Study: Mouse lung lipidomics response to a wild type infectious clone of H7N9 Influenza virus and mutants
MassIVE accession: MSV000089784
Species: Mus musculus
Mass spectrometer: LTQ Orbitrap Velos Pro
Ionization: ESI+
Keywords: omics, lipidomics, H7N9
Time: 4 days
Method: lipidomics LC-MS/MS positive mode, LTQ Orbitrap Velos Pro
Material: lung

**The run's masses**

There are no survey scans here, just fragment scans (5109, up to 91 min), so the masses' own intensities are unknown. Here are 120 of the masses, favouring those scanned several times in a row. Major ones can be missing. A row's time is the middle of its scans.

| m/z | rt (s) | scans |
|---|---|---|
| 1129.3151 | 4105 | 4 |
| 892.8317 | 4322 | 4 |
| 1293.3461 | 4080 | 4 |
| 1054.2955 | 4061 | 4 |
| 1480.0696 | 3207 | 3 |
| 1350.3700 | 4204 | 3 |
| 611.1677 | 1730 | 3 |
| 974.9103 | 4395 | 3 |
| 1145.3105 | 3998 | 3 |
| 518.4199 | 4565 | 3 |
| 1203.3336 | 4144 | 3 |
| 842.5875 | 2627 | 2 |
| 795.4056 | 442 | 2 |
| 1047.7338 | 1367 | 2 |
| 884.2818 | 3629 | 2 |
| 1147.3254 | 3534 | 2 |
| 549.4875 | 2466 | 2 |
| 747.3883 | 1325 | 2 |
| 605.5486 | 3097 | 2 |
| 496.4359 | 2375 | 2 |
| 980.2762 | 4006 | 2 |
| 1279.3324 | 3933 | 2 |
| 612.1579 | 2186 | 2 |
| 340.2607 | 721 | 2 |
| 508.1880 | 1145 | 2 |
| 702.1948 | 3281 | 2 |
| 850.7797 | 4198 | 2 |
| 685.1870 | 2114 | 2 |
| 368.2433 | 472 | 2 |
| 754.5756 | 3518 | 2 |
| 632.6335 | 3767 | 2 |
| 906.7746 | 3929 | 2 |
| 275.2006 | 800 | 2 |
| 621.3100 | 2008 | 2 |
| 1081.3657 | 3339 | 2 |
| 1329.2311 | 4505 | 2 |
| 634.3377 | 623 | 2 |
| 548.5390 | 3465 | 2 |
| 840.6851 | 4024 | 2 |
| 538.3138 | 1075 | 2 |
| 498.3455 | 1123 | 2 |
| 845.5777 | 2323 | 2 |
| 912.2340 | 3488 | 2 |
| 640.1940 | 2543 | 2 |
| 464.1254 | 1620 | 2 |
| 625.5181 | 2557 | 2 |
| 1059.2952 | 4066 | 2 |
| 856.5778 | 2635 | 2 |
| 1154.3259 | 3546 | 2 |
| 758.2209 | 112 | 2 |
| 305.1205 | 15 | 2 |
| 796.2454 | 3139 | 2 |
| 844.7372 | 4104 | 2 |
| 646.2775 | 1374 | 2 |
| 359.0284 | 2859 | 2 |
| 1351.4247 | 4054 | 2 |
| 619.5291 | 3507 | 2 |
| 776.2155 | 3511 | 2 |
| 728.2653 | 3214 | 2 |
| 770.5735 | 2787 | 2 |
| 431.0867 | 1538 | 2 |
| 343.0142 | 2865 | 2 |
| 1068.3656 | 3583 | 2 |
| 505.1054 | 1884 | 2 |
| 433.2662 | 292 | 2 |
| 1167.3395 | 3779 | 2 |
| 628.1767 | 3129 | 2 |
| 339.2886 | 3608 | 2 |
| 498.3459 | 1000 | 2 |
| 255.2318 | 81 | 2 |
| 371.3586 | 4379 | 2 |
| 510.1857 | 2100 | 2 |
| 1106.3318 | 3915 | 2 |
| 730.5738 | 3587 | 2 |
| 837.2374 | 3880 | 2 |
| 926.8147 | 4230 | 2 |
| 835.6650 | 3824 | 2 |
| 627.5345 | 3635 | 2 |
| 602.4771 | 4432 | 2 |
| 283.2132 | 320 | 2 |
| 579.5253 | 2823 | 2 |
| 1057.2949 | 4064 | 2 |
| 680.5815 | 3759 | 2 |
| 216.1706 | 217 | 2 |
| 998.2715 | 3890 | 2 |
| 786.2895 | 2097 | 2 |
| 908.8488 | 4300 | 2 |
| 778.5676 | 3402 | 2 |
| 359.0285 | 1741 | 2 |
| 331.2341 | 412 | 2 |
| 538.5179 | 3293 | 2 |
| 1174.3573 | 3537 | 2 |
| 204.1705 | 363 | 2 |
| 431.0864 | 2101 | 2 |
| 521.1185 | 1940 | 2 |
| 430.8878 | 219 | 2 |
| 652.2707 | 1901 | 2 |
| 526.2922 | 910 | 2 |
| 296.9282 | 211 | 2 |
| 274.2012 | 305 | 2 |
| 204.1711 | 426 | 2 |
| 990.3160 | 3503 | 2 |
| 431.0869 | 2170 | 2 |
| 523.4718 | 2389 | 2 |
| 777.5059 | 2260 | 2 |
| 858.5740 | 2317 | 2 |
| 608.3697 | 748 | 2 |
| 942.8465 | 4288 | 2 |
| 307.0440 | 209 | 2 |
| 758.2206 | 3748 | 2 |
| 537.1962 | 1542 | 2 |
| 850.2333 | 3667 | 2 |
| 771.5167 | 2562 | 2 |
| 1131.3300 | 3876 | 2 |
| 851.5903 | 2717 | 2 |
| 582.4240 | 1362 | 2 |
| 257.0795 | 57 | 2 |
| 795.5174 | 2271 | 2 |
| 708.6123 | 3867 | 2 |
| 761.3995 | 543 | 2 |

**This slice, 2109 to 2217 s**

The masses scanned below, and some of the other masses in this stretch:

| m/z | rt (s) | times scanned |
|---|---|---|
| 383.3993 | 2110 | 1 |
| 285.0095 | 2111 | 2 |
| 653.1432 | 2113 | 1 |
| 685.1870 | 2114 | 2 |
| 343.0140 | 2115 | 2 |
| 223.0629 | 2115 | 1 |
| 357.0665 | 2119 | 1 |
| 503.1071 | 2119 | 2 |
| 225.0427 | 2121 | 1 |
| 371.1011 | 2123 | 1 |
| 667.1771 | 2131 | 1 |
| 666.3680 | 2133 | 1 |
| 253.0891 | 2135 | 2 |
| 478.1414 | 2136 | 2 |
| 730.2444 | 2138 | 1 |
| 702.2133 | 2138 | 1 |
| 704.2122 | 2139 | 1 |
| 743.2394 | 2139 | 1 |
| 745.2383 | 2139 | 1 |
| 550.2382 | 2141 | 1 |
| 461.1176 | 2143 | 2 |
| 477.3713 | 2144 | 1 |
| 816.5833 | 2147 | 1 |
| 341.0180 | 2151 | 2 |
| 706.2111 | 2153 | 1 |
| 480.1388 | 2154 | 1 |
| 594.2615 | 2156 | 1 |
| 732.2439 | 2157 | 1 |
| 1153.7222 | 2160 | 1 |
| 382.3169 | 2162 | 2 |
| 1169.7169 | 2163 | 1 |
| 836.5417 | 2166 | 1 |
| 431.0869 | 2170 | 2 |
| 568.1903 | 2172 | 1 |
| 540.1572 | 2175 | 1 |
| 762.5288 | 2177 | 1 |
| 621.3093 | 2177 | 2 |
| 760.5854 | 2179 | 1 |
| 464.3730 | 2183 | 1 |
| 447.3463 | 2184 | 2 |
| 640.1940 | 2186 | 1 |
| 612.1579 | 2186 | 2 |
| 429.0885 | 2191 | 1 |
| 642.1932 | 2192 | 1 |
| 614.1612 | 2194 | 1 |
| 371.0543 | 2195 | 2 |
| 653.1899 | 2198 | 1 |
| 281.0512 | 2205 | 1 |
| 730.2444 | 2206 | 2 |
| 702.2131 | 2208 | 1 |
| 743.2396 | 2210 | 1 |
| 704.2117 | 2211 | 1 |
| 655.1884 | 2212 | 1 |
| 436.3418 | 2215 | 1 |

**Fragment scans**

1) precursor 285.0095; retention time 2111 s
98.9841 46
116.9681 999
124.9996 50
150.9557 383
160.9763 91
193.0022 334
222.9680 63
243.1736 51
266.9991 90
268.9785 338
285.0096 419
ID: Reads as inorganic or metal-containing ion. (p = 0.80)

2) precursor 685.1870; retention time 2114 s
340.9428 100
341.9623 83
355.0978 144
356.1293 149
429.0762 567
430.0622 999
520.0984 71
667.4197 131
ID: Reads as siloxane background ion. This scan alone may not settle the call. (p = 0.93)

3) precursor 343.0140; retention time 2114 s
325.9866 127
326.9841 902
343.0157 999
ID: Reads as inorganic or metal-containing ion. This scan alone may not settle the call. (p = 0.78)

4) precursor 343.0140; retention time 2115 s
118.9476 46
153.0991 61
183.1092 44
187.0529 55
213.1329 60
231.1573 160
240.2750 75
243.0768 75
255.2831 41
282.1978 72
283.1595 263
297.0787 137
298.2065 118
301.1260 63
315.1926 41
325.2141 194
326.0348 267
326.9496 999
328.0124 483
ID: Reads as inorganic or metal-containing ion. This scan alone may not settle the call. (p = 0.78)

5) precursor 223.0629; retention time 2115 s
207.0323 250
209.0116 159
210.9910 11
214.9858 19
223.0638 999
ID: Reads as siloxane background ion. (p = 0.95)

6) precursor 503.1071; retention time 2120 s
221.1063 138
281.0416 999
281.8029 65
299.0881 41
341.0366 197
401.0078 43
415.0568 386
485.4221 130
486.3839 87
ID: Reads as siloxane background ion. This scan alone may not settle the call. (p = 0.93)

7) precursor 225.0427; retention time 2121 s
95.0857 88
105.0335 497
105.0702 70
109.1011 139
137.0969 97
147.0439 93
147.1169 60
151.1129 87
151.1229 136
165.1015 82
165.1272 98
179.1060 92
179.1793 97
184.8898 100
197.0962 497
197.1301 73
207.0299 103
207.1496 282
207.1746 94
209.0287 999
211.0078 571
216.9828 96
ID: Fragments with one fitting formula: 105.0702 C8H9+.

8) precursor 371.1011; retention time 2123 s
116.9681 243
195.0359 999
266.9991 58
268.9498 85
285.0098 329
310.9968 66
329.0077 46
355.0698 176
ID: Reads as siloxane background ion. This scan alone may not settle the call. (p = 0.93)

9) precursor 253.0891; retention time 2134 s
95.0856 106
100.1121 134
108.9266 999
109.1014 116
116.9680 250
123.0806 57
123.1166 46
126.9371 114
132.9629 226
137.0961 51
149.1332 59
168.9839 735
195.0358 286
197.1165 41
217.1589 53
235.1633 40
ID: Fragments with one fitting formula: 149.1332 C11H17+, 137.0961 C9H13O+, 123.0806 C8H11O+, 109.1014 C8H13+, 95.0856 C7H11+.

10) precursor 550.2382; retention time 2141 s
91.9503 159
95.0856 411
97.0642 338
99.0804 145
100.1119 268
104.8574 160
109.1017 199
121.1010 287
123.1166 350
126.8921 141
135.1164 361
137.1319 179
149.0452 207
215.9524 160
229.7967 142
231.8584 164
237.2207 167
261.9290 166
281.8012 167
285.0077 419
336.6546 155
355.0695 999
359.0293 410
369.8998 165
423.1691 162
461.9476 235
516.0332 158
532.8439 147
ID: Reads as siloxane background ion. This scan alone may not settle the call. (p = 0.81)

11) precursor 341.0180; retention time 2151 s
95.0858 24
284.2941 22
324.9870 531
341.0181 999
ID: Ranked ion formulas (unconfirmed): C14H14ClN2O2S2+, score 0.08.

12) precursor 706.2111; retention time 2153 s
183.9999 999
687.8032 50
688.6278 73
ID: Ranked ion formulas (unconfirmed): C40H36NO9S+, score 0.12.

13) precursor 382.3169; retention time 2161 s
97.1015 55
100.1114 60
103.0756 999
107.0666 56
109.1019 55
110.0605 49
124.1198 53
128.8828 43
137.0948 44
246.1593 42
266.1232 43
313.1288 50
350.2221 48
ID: Fragments with one fitting formula: 109.1019 C8H13+, 103.0756 C5H11O2+, 97.1015 C7H13+.

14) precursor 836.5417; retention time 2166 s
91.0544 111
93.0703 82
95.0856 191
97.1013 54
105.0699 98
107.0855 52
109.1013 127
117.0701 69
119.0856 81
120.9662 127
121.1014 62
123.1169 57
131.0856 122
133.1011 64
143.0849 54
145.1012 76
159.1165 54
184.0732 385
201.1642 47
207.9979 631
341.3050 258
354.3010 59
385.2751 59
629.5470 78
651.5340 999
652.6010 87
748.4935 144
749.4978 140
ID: phosphatidylserine; PS 40:6; C46H78NO10P; [M+H]+. Only the total of carbons and double bonds is known.
Annotated peaks: 91.0544 C7H7+; 93.0703 C7H9+; 95.0856 C7H11+; 97.1013 C7H13+; 105.0699 C8H9+; 107.0855 C8H11+; 109.1013 C8H13+; 117.0701 C9H9+; 119.0856 C9H11+; 121.1014 C9H13+; 123.1169 C9H15+; 131.0856 C10H11+; 133.1011 C10H13+; 143.0849 C11H11+; 145.1012 C11H13+; 159.1165 C12H15+; 201.1642 C15H21+; 341.3050 C21H41O3+; 354.3010 C21H40NO3+; 385.2751 C25H37O3+; 652.6010 C44H78NO2+ (C2HO8P lost); 748.4935 C42H71NO8P+ (C4H8O2 lost)

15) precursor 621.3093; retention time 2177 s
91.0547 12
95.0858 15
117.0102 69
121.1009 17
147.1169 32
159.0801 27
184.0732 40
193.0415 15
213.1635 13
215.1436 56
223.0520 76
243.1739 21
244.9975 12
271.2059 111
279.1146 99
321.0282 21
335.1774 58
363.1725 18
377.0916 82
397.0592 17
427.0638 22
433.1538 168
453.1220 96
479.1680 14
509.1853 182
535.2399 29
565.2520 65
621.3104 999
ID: Ion C33H51O7P2+, likely [M+H]+ of C33H50O7P2; structure open. (p = 0.93).
Annotated peaks: 91.0547 C7H7+; 95.0858 C7H11+; 121.1009 C9H13+; 147.1169 C11H15+; 159.0801 C11H11O+; 213.1635 C16H21+; 215.1436 C15H19O+; 223.0520 C11H12O3P+; 243.1739 C17H23O+; 244.9975 C5H11O7P2+; 271.2059 C19H27O+; 279.1146 C15H20O3P+; 321.0282 C11H15O7P2+; 335.1774 C19H28O3P+; 363.1725 C20H28O4P+; 377.0916 C15H23O7P2+; 397.0592 C17H19O7P2+; 433.1538 C19H31O7P2+ (C14H20 lost); 453.1220 C21H27O7P2+ (C12H24 lost); 509.1853 C25H35O7P2+ (C8H16 lost); 621.3104 precursor

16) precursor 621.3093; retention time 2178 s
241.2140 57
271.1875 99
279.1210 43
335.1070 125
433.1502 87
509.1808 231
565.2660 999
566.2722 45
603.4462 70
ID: Composition C33H51O7P2+; not identified further. This scan alone may not settle the call.

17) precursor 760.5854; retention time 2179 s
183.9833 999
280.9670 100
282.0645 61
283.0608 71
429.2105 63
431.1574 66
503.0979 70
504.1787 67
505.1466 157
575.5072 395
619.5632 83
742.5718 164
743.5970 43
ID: Tentative composition C42H83NO8P+. Some main peaks are unassigned, so the spectrum may be mixed.

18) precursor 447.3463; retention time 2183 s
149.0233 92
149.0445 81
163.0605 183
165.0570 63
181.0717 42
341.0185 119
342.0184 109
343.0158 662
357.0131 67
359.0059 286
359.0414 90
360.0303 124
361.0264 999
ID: Tentative composition C28H47O4+. Another ion of the same compound would help confirm this. Some main peaks are unassigned, so the spectrum may be mixed.

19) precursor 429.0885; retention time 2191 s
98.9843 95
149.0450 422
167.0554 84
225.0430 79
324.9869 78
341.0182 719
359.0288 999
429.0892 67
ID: Reads as siloxane background ion. (p = 0.95)

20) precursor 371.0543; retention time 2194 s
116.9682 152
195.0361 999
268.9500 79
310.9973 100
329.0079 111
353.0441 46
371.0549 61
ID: Reads as metal adduct ion. (p = 0.78)

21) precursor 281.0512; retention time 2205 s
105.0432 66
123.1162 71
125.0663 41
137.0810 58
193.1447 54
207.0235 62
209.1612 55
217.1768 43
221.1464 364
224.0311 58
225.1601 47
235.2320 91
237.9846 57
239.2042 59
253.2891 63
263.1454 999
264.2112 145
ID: No annotation.

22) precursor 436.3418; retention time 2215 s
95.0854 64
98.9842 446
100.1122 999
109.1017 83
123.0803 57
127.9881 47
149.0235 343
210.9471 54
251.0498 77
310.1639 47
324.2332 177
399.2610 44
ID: Tentative composition C26H46NO4+. The call may need more than this one scan. (p = 0.61).
Annotated peaks: 95.0854 C7H11+; 109.1017 C8H13+; 123.0803 C8H11O+; 149.0235 C8H5O3+

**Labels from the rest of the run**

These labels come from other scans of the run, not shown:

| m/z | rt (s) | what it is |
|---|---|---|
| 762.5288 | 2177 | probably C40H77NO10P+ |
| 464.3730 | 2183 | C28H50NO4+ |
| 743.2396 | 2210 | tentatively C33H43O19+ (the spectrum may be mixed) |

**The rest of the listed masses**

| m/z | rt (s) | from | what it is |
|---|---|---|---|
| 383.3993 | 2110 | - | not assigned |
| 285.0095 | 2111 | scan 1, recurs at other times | probably an inorganic or metal-containing ion (perhaps background, or a peak's tail) |
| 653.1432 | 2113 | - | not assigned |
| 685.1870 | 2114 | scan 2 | probably a siloxane background ion |
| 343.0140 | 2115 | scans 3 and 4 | probably an inorganic or metal-containing ion |
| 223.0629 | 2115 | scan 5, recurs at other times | probably a siloxane background ion (perhaps background, or a peak's tail) |
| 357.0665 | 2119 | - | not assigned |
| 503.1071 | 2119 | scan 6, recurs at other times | probably a siloxane background ion (perhaps background, or a peak's tail) |
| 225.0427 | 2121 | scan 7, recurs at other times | not assigned (perhaps background, or a peak's tail) |
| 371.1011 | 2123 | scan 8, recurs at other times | probably a siloxane background ion (perhaps background, or a peak's tail) |
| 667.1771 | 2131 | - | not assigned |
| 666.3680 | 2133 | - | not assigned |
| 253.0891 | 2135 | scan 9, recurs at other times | not assigned (perhaps background, or a peak's tail) |
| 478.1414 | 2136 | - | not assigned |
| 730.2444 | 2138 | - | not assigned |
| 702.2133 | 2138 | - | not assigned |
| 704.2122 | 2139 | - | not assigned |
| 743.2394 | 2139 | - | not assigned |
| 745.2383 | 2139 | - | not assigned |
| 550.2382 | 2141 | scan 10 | probably a siloxane background ion |
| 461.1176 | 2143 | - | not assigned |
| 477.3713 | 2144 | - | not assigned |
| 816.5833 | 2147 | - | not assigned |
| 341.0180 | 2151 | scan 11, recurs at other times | not assigned (perhaps background, or a peak's tail) |
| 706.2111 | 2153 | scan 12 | not assigned |
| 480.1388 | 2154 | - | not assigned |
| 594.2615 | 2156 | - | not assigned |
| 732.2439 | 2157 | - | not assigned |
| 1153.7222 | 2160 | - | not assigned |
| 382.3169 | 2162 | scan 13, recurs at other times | not assigned (perhaps background, or a peak's tail) |
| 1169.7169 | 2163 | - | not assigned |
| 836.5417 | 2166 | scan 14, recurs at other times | PS 40:6, C46H78NO10P [M+H]+ (perhaps background, or a peak's tail) |
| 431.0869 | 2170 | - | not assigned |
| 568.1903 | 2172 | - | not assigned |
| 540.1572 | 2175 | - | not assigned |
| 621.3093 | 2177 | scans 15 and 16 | probably C33H50O7P2 [M+H]+ |
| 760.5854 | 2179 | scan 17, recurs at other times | tentatively C42H83NO8P+ (the spectrum may be mixed) (perhaps background, or a peak's tail) |
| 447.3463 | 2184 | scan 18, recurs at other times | tentatively C28H47O4+ (the spectrum may be mixed) (perhaps background, or a peak's tail) |
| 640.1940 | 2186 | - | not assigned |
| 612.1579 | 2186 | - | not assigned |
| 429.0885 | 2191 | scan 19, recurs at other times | probably a siloxane background ion (perhaps background, or a peak's tail) |
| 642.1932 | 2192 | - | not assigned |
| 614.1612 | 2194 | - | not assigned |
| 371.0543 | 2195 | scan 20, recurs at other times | probably a metal adduct ion (perhaps background, or a peak's tail) |
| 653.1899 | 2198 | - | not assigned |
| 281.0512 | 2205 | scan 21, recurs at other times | not assigned (perhaps background, or a peak's tail) |
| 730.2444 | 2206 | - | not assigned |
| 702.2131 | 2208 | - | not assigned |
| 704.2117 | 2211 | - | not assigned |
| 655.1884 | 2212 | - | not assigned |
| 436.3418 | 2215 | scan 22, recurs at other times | tentatively C26H46NO4+ (perhaps background, or a peak's tail) |